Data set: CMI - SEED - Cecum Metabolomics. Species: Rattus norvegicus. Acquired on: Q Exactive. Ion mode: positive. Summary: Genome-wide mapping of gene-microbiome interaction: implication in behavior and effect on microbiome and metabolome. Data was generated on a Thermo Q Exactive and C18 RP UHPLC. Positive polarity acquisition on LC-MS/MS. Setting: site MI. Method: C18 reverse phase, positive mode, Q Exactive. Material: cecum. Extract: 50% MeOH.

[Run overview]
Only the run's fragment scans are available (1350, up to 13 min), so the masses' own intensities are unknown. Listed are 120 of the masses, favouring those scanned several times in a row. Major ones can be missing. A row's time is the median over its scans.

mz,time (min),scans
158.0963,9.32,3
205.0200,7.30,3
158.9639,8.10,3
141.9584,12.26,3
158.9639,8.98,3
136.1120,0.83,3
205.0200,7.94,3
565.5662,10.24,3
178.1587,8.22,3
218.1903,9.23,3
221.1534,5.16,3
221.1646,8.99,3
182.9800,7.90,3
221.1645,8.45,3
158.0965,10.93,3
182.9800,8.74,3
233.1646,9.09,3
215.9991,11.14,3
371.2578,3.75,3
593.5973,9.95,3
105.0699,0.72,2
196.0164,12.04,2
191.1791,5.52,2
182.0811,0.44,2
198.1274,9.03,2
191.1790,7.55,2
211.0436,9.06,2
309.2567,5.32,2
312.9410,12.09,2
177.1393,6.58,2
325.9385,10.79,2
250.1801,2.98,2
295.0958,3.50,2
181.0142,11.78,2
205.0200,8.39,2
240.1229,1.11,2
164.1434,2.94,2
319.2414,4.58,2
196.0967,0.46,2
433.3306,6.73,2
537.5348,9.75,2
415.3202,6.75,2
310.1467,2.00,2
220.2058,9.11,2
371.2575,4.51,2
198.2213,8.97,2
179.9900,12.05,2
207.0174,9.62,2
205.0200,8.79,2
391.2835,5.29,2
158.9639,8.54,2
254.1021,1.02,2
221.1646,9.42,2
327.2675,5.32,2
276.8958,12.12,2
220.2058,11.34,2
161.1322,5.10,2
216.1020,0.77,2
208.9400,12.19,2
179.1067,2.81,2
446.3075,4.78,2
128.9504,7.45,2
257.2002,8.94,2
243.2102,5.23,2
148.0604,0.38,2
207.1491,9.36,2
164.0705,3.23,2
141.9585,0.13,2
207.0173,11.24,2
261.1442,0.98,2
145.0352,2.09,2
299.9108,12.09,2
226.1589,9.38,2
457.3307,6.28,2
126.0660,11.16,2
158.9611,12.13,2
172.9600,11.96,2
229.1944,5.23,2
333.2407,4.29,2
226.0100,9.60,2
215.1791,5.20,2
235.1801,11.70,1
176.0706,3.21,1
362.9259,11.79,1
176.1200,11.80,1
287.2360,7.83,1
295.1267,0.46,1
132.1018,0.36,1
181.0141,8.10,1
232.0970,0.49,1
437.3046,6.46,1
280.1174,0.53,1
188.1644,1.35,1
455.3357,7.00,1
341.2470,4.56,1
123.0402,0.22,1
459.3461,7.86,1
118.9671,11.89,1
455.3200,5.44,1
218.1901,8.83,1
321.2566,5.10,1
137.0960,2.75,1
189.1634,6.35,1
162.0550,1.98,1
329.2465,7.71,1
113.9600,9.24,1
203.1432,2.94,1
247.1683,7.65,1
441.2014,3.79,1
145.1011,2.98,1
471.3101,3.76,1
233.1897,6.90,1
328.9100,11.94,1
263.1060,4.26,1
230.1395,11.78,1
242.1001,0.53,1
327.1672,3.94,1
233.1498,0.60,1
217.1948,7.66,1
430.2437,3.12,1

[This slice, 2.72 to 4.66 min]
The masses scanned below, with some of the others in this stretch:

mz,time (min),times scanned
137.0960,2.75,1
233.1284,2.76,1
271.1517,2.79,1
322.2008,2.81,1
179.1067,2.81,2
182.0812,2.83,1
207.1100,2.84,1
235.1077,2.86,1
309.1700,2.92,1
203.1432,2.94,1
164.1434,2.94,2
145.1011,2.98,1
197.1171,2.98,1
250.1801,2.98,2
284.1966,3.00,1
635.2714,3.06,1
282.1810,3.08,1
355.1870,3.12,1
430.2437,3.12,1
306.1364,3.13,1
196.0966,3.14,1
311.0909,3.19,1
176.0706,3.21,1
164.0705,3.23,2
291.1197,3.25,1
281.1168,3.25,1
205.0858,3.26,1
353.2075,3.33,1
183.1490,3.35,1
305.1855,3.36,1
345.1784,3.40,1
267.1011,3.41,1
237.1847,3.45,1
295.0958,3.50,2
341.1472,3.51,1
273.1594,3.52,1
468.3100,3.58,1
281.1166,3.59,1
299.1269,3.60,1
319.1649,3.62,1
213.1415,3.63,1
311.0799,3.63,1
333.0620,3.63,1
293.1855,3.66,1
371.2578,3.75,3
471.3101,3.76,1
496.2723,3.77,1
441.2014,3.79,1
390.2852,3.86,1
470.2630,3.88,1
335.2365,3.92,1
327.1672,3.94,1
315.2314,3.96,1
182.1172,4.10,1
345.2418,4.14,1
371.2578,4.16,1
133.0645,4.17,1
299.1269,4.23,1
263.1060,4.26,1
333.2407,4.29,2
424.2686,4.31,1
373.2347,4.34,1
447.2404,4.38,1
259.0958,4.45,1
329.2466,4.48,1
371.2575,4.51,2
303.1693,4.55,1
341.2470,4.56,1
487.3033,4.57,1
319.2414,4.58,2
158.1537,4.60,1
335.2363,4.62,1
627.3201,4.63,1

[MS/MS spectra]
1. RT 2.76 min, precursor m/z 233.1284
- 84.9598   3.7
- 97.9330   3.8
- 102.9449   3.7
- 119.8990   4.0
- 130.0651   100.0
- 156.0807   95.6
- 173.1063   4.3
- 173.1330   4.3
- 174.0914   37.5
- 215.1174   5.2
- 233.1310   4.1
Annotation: [M+H]+ of C13H16N2O2; best candidate, uncertain: N-acetyl-l-tryptophanol, CC(=O)NC(CO)Cc1c[nH]c2ccccc12. This scan alone may not settle the call. Confidence 0.57.
Peak formulas, by exact mass:
  233.1310: C13H17N2O2+ (precursor)
  215.1174: C13H15N2O+ loss of H2O
  174.0914: C11H12NO+ loss of C2H5NO
  173.1063: C11H13N2+ loss of C2H4O2
  156.0807: C11H10N+ loss of C2H7NO2
  130.0651: C9H8N+
Chance of each structure for C13H16N2O2 [M+H]+:
  N-acetyl-l-tryptophanol, CC(=O)NC(CO)Cc1c[nH]c2ccccc12, p=0.57
  other, p=0.43

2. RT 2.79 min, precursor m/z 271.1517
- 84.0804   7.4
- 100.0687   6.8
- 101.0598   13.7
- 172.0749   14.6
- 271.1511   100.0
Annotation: C17H20NO2+; most likely C17H20NO2 as [M]+. No structure assigned. The selected precursor is its M+1 isotope peak. Confidence 0.74.

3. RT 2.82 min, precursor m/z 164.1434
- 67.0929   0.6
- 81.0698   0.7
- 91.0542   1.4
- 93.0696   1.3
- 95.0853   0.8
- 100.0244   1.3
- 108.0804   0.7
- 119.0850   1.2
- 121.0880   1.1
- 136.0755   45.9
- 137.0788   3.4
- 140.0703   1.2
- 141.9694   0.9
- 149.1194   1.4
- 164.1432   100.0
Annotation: Ion formula C11H18N+; adduct and structure open.

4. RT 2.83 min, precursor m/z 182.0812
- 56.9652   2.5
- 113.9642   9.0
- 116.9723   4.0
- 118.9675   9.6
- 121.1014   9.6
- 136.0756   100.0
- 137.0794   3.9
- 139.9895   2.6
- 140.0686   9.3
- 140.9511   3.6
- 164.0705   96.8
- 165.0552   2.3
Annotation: C9H12NO3+; most likely C9H11NO3 as [M+H]+. No structure assigned. Confidence 0.88.
Peak formulas, by exact mass:
  164.0705: C9H10NO2+ loss of H2O
  136.0756: C8H10NO+ loss of CH2O2
Chance of each structure for C9H11NO3 [M+H]+:
  Tyrosine, NC(Cc1ccc(O)cc1)C(=O)O, p=0.13
  other, p=0.87

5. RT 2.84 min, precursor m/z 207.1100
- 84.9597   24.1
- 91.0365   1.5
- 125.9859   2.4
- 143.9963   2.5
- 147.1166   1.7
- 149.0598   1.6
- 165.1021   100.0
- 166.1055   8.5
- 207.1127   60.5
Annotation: C11H15N2O2+; most likely C11H14N2O2 as [M+H]+. No structure assigned. Confidence 0.86.
Peak formulas, by exact mass:
  207.1127: C11H15N2O2+ (precursor)
  165.1021: C9H13N2O+ loss of C2H2O

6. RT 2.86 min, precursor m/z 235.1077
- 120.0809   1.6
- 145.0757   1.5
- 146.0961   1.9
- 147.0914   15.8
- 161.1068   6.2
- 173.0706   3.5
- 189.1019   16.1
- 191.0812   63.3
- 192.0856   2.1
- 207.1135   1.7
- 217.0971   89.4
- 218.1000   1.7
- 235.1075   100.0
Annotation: [M+H]+ of C12H14N2O3; best candidate, uncertain: 4-(2-hydroxyethyl)-6,7-dimethyl-1H-quinoxaline-2,3-dione, Cc1cc2[nH]c(=O)c(=O)n(CCO)c2cc1C. Confidence 0.56.
Peak formulas, by exact mass:
  235.1075: C12H15N2O3+ (precursor)
  217.0971: C12H13N2O2+ loss of H2O
  191.0812: C10H11N2O2+ loss of C2H4O
  189.1019: C11H13N2O+ loss of CH2O2
  161.1068: C10H13N2+ loss of C2H2O3
  147.0914: C9H11N2+ loss of C3H4O3
Chance of each structure for C12H14N2O3 [M+H]+:
  4-(2-hydroxyethyl)-6,7-dimethyl-1H-quinoxaline-2,3-dione, Cc1cc2[nH]c(=O)c(=O)n(CCO)c2cc1C, p=0.56
  other, p=0.44

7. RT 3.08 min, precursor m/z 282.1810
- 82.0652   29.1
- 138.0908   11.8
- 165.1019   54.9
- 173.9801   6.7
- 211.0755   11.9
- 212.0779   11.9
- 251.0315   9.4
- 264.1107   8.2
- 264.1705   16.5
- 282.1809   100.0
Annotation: Losses from the precursor: H2O to 264.1705. Tentative formulas, best first: C14H24N3O3+, score 0.90. Top candidate: [M+H]+ of C14H23N3O3. If C14H24N3O3+: fragments: 264.1705 C14H22N3O2+, 165.1019 C9H13N2O+, 138.0908 C8H12NO+, 82.0652 C5H8N+. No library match.

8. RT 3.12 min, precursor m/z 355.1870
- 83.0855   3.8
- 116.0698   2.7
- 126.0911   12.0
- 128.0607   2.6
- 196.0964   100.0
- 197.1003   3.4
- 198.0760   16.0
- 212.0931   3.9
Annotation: Low-mass fragments fit 126.0911 C7H12NO+. Tentative formulas, best first: C17H27N2O6+, score 0.12. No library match.

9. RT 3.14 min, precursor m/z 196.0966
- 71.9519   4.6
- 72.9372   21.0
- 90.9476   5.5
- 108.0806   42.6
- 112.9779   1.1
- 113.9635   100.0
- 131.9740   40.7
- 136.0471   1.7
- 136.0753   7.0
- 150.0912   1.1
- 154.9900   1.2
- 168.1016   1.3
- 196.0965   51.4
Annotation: Tentative composition C10H14NO3+. The call may need more than this one scan. Some main peaks are unassigned, so the spectrum may be mixed.

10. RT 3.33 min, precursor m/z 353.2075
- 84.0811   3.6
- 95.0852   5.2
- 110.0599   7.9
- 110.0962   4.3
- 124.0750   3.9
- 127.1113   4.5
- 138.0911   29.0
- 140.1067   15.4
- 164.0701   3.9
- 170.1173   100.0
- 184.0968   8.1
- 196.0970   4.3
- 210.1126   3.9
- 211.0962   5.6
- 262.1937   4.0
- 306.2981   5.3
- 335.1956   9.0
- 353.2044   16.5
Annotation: Ion formula C21H30NaO3+; adduct and structure open. Another ion of the same compound would help confirm this. Some main peaks are unassigned, so the spectrum may be mixed.

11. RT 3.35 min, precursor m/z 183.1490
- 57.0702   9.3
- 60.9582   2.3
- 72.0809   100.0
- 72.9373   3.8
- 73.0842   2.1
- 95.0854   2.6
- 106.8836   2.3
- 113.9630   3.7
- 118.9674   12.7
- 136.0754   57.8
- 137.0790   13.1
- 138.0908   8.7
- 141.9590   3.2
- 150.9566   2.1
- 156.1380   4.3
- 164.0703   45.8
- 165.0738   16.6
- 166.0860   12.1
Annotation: Ion formula C10H19N2O+; adduct and structure open. Some main peaks are unassigned, so the spectrum may be mixed.

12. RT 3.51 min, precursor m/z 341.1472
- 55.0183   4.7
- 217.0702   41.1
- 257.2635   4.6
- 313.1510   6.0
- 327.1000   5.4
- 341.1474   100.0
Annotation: C17H22N2NaO4+; most likely C17H22N2O4 as [M+Na]+. No structure assigned. Confidence 0.75.
Peak formulas, by exact mass:
  341.1474: C17H22N2NaO4+ (precursor)
  313.1510: C16H22N2NaO3+ loss of CO
  217.0702: C10H12NNaO3+•
  55.0183: C3H3O+

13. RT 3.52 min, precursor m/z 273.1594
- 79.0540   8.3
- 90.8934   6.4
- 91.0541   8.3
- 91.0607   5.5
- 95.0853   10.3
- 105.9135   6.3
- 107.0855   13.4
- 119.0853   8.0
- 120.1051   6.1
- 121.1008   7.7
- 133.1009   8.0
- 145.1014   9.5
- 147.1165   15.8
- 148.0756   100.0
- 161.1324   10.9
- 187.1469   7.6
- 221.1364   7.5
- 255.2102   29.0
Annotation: Tentative composition C16H21N2O2+. Confidence 0.70.
Peak formulas, by exact mass:
  161.1324: C12H17+
  148.0756: C9H10NO+
  147.1165: C11H15+
  145.1014: C11H13+
  133.1009: C10H13+
  121.1008: C9H13+
  119.0853: C9H11+
  107.0855: C8H11+
  95.0853: C7H11+
  91.0541: C7H7+
  79.0540: C6H7+

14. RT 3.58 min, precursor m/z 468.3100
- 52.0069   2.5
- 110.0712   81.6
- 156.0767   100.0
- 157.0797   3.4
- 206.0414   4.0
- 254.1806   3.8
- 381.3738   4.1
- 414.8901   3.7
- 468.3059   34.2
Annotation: Low-mass fragments fit 156.0767 C6H10N3O2+, 110.0712 C5H8N3+. No confident formula. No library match.

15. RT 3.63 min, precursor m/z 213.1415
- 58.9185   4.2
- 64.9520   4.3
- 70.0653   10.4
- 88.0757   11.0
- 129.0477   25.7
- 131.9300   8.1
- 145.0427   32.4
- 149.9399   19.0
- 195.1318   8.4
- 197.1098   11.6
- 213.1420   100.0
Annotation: Losses from the precursor: H2O to 195.1318. Low-mass fragments fit 70.0653 C4H8N+. No confident formula. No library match.

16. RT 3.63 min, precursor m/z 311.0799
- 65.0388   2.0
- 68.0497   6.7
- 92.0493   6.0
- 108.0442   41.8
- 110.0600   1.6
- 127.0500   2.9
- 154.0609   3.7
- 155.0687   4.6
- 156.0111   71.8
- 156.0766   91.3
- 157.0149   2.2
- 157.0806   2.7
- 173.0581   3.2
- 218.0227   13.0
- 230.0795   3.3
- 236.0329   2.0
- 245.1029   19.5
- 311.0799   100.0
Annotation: Sulfadimethoxine, C12H14N4O4S, [M+H]+, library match (level 2). SMILES COc1cc(NS(=O)(=O)c2ccc(N)cc2)nc(OC)n1 Alternative with the same formula: Sulfadoxine (COc1ncnc(NS(=O)(=O)c2ccc(N)cc2)c1OC). Compound class: Benzenoids > Benzene and substituted derivatives.
Peak formulas, by exact mass:
  311.0799: C12H15N4O4S+ (precursor)
  245.1029: C12H13N4O2+ loss of H2O2S
  218.0227: C6H8N3O4S+ loss of C6H7N
  156.0766: C6H10N3O2+
  156.0111: C6H6NO2S+
  154.0609: C6H8N3O2+
  127.0500: C5H7N2O2+
  110.0600: C6H8NO+
  108.0442: C6H6NO+
  92.0493: C6H6N+
  65.0388: C5H5+

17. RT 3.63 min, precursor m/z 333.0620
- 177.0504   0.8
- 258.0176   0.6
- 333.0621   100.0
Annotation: Comes out with scan 16, and together they fit one molecule, C12H14N4O4S, as [M+H]+ there and [M+Na]+ here. Likely Sulfadimethoxine, COc1cc(NS(=O)(=O)c2ccc(N)cc2)nc(OC)n1 (C12H14N4O4S, [M+Na]+). Another ion of the same compound would help confirm this. Confidence 0.74.
Peak formulas, by exact mass:
  333.0621: C12H14N4NaO4S+ (precursor)
  258.0176: C9H7N4NaO2S+•
  177.0504: C6H8N3NaO2+•

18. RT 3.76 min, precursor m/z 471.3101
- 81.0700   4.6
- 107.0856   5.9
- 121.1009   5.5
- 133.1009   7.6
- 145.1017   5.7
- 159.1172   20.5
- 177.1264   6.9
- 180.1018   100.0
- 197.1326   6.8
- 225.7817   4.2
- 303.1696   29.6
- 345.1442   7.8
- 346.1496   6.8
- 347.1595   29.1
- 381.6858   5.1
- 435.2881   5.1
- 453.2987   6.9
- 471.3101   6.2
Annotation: Tentative composition C29H43O5+. Another ion of the same compound would help confirm this. Some main peaks are unassigned, so the spectrum may be mixed.

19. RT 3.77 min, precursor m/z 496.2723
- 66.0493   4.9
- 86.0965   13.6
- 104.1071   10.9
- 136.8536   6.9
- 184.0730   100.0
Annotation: Low-mass fragments fit 104.1071 C5H14NO+, 86.0965 C5H12N+. Tentative formulas, best first: C26H42NO6S+, score 0.34; C20H43NNaO11+, score 0.13. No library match.

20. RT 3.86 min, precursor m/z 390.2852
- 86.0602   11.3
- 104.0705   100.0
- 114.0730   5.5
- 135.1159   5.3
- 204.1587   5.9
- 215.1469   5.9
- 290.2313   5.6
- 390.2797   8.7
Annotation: Tentative composition C20H40NO6+. This scan alone may not settle the call. Confidence 0.79.
Peak formulas, by exact mass:
  290.2313: C15H32NO4+
  204.1587: C10H22NO3+
  135.1159: C10H15+
  104.0705: C4H10NO2+
  86.0602: C4H8NO+

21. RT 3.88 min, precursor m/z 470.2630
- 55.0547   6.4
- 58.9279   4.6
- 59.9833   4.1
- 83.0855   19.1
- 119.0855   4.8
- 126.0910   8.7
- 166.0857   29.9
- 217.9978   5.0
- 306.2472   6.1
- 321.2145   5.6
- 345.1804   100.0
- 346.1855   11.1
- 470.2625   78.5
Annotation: Low-mass fragments fit 83.0855 C6H11+, 55.0547 C4H7+. No confident formula. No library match.

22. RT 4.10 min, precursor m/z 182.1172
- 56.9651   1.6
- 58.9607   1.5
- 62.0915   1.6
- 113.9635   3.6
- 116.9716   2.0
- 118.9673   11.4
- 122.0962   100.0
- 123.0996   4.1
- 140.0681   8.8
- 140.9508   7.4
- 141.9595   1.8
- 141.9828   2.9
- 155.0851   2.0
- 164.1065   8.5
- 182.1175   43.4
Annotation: C10H16NO2+; most likely C10H15NO2 as [M+H]+. No structure assigned. This scan alone may not settle the call. Confidence 0.91.
Peak formulas, by exact mass:
  182.1175: C10H16NO2+ (precursor)
  164.1065: C10H14NO+ loss of H2O
  122.0962: C8H12N+ loss of C2H4O2

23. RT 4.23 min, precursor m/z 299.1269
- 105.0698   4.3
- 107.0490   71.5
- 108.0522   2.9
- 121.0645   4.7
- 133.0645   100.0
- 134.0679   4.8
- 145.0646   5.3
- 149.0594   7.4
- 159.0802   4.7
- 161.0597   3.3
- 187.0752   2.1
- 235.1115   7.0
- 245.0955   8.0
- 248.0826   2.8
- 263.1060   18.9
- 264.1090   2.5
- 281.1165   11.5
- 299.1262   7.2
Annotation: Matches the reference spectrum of Enterolactone. Formula C18H18O4, ion [M+H]+, structure O=C1OCC(Cc2cccc(O)c2)C1Cc1cccc(O)c1. Class: Lignans, neolignans and related compounds / Furanoid lignans.
Peak formulas, by exact mass:
  299.1262: C18H19O4+ (precursor)
  281.1165: C18H17O3+ loss of H2O
  263.1060: C18H15O2+ loss of 2 H2O
  245.0955: C18H13O+ loss of 3 H2O
  235.1115: C17H15O+ loss of CH2O2 + H2O
  187.0752: C12H11O2+
  161.0597: C10H9O2+
  159.0802: C11H11O+
  149.0594: C9H9O2+
  145.0646: C10H9O+
  133.0645: C9H9O+
  121.0645: C8H9O+
  107.0490: C7H7O+
  105.0698: C8H9+

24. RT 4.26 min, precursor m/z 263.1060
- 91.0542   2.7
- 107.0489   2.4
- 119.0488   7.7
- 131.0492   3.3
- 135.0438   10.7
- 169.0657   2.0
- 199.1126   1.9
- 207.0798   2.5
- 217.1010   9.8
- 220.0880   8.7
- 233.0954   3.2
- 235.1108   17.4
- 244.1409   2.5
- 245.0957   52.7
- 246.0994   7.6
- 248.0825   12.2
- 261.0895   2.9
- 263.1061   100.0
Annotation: Comes out with scan 23, and the two masses fit one molecule, C18H18O4, as [M+H]+ there and [M+H-2H2O]+ here. That would make the ion C18H15O2+.
Peak formulas, by exact mass:
  263.1061: C18H15O2+ (precursor)
  248.0825: C17H12O2+•
  245.0957: C18H13O+ loss of H2O
  235.1108: C17H15O+ loss of CO
  233.0954: C17H13O+ loss of CH2O
  220.0880: C16H12O+•
  217.1010: C17H13+ loss of CH2O2
  207.0798: C15H11O+ loss of C3H4O
  135.0438: C8H7O2+
  131.0492: C9H7O+
  119.0488: C8H7O+
  107.0489: C7H7O+
  91.0542: C7H7+

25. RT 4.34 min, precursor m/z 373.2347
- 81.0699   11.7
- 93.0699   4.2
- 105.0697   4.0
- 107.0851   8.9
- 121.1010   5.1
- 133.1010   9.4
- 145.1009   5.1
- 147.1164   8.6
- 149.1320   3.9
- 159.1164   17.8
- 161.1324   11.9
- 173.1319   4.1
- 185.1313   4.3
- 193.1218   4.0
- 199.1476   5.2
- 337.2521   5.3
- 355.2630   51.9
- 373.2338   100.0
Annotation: Tentative composition C21H34NaO4+. Confidence 0.50.
Peak formulas, by exact mass:
  373.2338: C21H34NaO4+ (precursor)
  199.1476: C15H19+
  193.1218: C12H17O2+
  185.1313: C14H17+
  173.1319: C13H17+
  161.1324: C12H17+
  159.1164: C12H15+
  149.1320: C11H17+
  147.1164: C11H15+
  145.1009: C11H13+
  133.1010: C10H13+
  121.1010: C9H13+
  107.0851: C8H11+
  105.0697: C8H9+
  93.0699: C7H9+
  81.0699: C6H9+
Chance of each structure for C21H34O4 [M+Na]+:
  Tetrahydrocorticosterone, CC12CC(O)C3C(CCC4CC(O)CCC43C)C1CCC2C(=O)CO, p=0.38
  other, p=0.62

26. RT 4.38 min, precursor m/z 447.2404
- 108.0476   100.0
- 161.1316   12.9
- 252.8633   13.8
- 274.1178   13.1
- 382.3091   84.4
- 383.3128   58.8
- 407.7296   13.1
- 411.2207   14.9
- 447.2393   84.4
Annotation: Losses from the precursor: 2 H2O to 411.2207. Low-mass fragments fit 161.1316 C12H17+. No confident formula. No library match.

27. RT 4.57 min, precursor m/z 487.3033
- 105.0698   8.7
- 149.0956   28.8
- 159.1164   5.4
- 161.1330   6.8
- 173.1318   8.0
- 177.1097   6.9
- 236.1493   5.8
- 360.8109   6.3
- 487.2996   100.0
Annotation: Low-mass fragments fit 173.1318 C13H17+, 161.1330 C12H17+, 159.1164 C12H15+, 105.0698 C8H9+. No confident formula. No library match.

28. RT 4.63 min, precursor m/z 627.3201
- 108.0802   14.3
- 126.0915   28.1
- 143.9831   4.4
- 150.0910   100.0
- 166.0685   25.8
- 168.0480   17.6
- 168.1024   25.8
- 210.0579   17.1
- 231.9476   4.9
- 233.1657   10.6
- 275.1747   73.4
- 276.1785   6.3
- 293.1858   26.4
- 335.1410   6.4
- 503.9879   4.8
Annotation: C33H47N4O6S+; most likely C33H46N4O6S as [M+H]+. No structure assigned. Confidence 0.80.
Peak formulas, by exact mass:
  335.1410: C17H23N2O3S+
  293.1858: C16H25N2O3+
  275.1747: C16H23N2O2+
  233.1657: C14H21N2O+
  210.0579: C10H12NO2S+
  168.1024: C9H14NO2+
  168.0480: C8H10NOS+
  166.0685: C9H12NS+
  150.0910: C9H12NO+
  126.0915: C7H12NO+
  108.0802: C7H10N+

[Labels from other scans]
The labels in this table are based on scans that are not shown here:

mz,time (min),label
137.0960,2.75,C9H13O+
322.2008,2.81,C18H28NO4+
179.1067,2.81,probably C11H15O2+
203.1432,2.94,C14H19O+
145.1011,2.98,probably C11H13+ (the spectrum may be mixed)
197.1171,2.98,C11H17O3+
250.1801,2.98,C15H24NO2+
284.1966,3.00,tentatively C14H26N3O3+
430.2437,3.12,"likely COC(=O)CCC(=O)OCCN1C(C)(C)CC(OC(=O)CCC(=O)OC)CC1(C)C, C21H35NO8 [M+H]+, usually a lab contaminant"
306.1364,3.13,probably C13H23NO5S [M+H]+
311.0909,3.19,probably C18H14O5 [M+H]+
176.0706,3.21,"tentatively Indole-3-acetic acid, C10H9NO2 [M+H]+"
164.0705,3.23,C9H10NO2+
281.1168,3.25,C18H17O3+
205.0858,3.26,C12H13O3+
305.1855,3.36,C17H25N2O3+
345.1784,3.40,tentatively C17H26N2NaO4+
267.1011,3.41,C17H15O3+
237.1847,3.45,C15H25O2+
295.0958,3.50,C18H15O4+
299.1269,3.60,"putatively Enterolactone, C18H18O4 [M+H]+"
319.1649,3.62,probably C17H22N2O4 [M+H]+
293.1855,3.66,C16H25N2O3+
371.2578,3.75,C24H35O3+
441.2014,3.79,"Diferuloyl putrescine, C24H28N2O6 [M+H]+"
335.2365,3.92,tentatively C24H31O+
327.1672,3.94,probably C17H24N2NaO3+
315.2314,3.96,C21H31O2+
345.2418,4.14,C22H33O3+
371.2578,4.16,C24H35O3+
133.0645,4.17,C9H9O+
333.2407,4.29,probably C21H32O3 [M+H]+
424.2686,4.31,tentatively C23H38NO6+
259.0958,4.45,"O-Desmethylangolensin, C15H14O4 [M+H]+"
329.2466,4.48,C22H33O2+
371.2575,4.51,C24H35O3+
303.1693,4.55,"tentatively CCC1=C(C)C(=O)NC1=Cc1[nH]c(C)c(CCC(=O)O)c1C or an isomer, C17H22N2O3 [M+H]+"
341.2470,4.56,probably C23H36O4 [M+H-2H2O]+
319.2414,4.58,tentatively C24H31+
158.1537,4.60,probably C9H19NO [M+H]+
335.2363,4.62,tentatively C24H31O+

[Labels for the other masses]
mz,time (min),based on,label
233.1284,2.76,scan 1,"tentatively N-acetyl-l-tryptophanol, C13H16N2O2 [M+H]+"
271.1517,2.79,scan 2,perhaps an isotope peak of C17H20NO2+
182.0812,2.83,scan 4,probably C9H11NO3 [M+H]+
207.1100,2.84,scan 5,probably C11H14N2O2 [M+H]+
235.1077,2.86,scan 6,"tentatively 4-(2-hydroxyethyl)-6,7-dimethyl-1H-quinoxaline-2,3-dione, C12H14N2O3 [M+H]+"
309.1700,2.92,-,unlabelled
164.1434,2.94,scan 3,probably C11H18N+
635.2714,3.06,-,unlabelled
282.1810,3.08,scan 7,unlabelled
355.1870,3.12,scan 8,unlabelled
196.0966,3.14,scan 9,tentatively C10H14NO3+ (the spectrum may be mixed)
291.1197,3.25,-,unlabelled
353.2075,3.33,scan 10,probably C21H30NaO3+ (the spectrum may be mixed)
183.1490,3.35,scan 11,probably C10H19N2O+ (the spectrum may be mixed)
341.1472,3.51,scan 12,probably C17H22N2O4 [M+Na]+
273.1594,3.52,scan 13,tentatively C16H21N2O2+
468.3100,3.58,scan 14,unlabelled
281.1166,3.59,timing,probably [M+H-H2O]+ of the molecule that gives 299.1269 (putatively Enterolactone)
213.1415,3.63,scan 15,unlabelled
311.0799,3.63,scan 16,"putatively Sulfadimethoxine or an isomer, C12H14N4O4S [M+H]+, often an added standard"
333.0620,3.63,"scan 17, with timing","probably [M+Na]+ of the molecule that gives 311.0799 (putatively Sulfadimethoxine or an isomer), often an added standard"
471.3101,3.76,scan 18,tentatively C29H43O5+ (the spectrum may be mixed)
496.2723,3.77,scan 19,unlabelled
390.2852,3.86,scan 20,tentatively C20H40NO6+
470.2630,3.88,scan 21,unlabelled
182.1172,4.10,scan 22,probably C10H15NO2 [M+H]+
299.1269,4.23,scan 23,"putatively Enterolactone, C18H18O4 [M+H]+"
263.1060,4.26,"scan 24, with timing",probably [M+H-2H2O]+ of the molecule that gives 299.1269 (putatively Enterolactone)
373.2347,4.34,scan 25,tentatively C21H34NaO4+
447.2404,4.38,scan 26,unlabelled
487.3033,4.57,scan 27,unlabelled
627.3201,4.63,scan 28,probably C33H46N4O6S [M+H]+

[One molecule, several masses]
- At 3.60 min, 2 masses probably come from one molecule, putatively Enterolactone (C18H18O4): 299.1269 [M+H]+ and 281.1166 [M+H-H2O]+.
- At 3.63 min, 2 masses probably come from one molecule, putatively Sulfadimethoxine or an isomer (C12H14N4O4S), often an added standard: 311.0799 [M+H]+ and 333.0620 [M+Na]+.
- At 4.23 min, 2 masses probably come from one molecule, putatively Enterolactone (C18H18O4): 299.1269 [M+H]+ and 263.1060 [M+H-2H2O]+.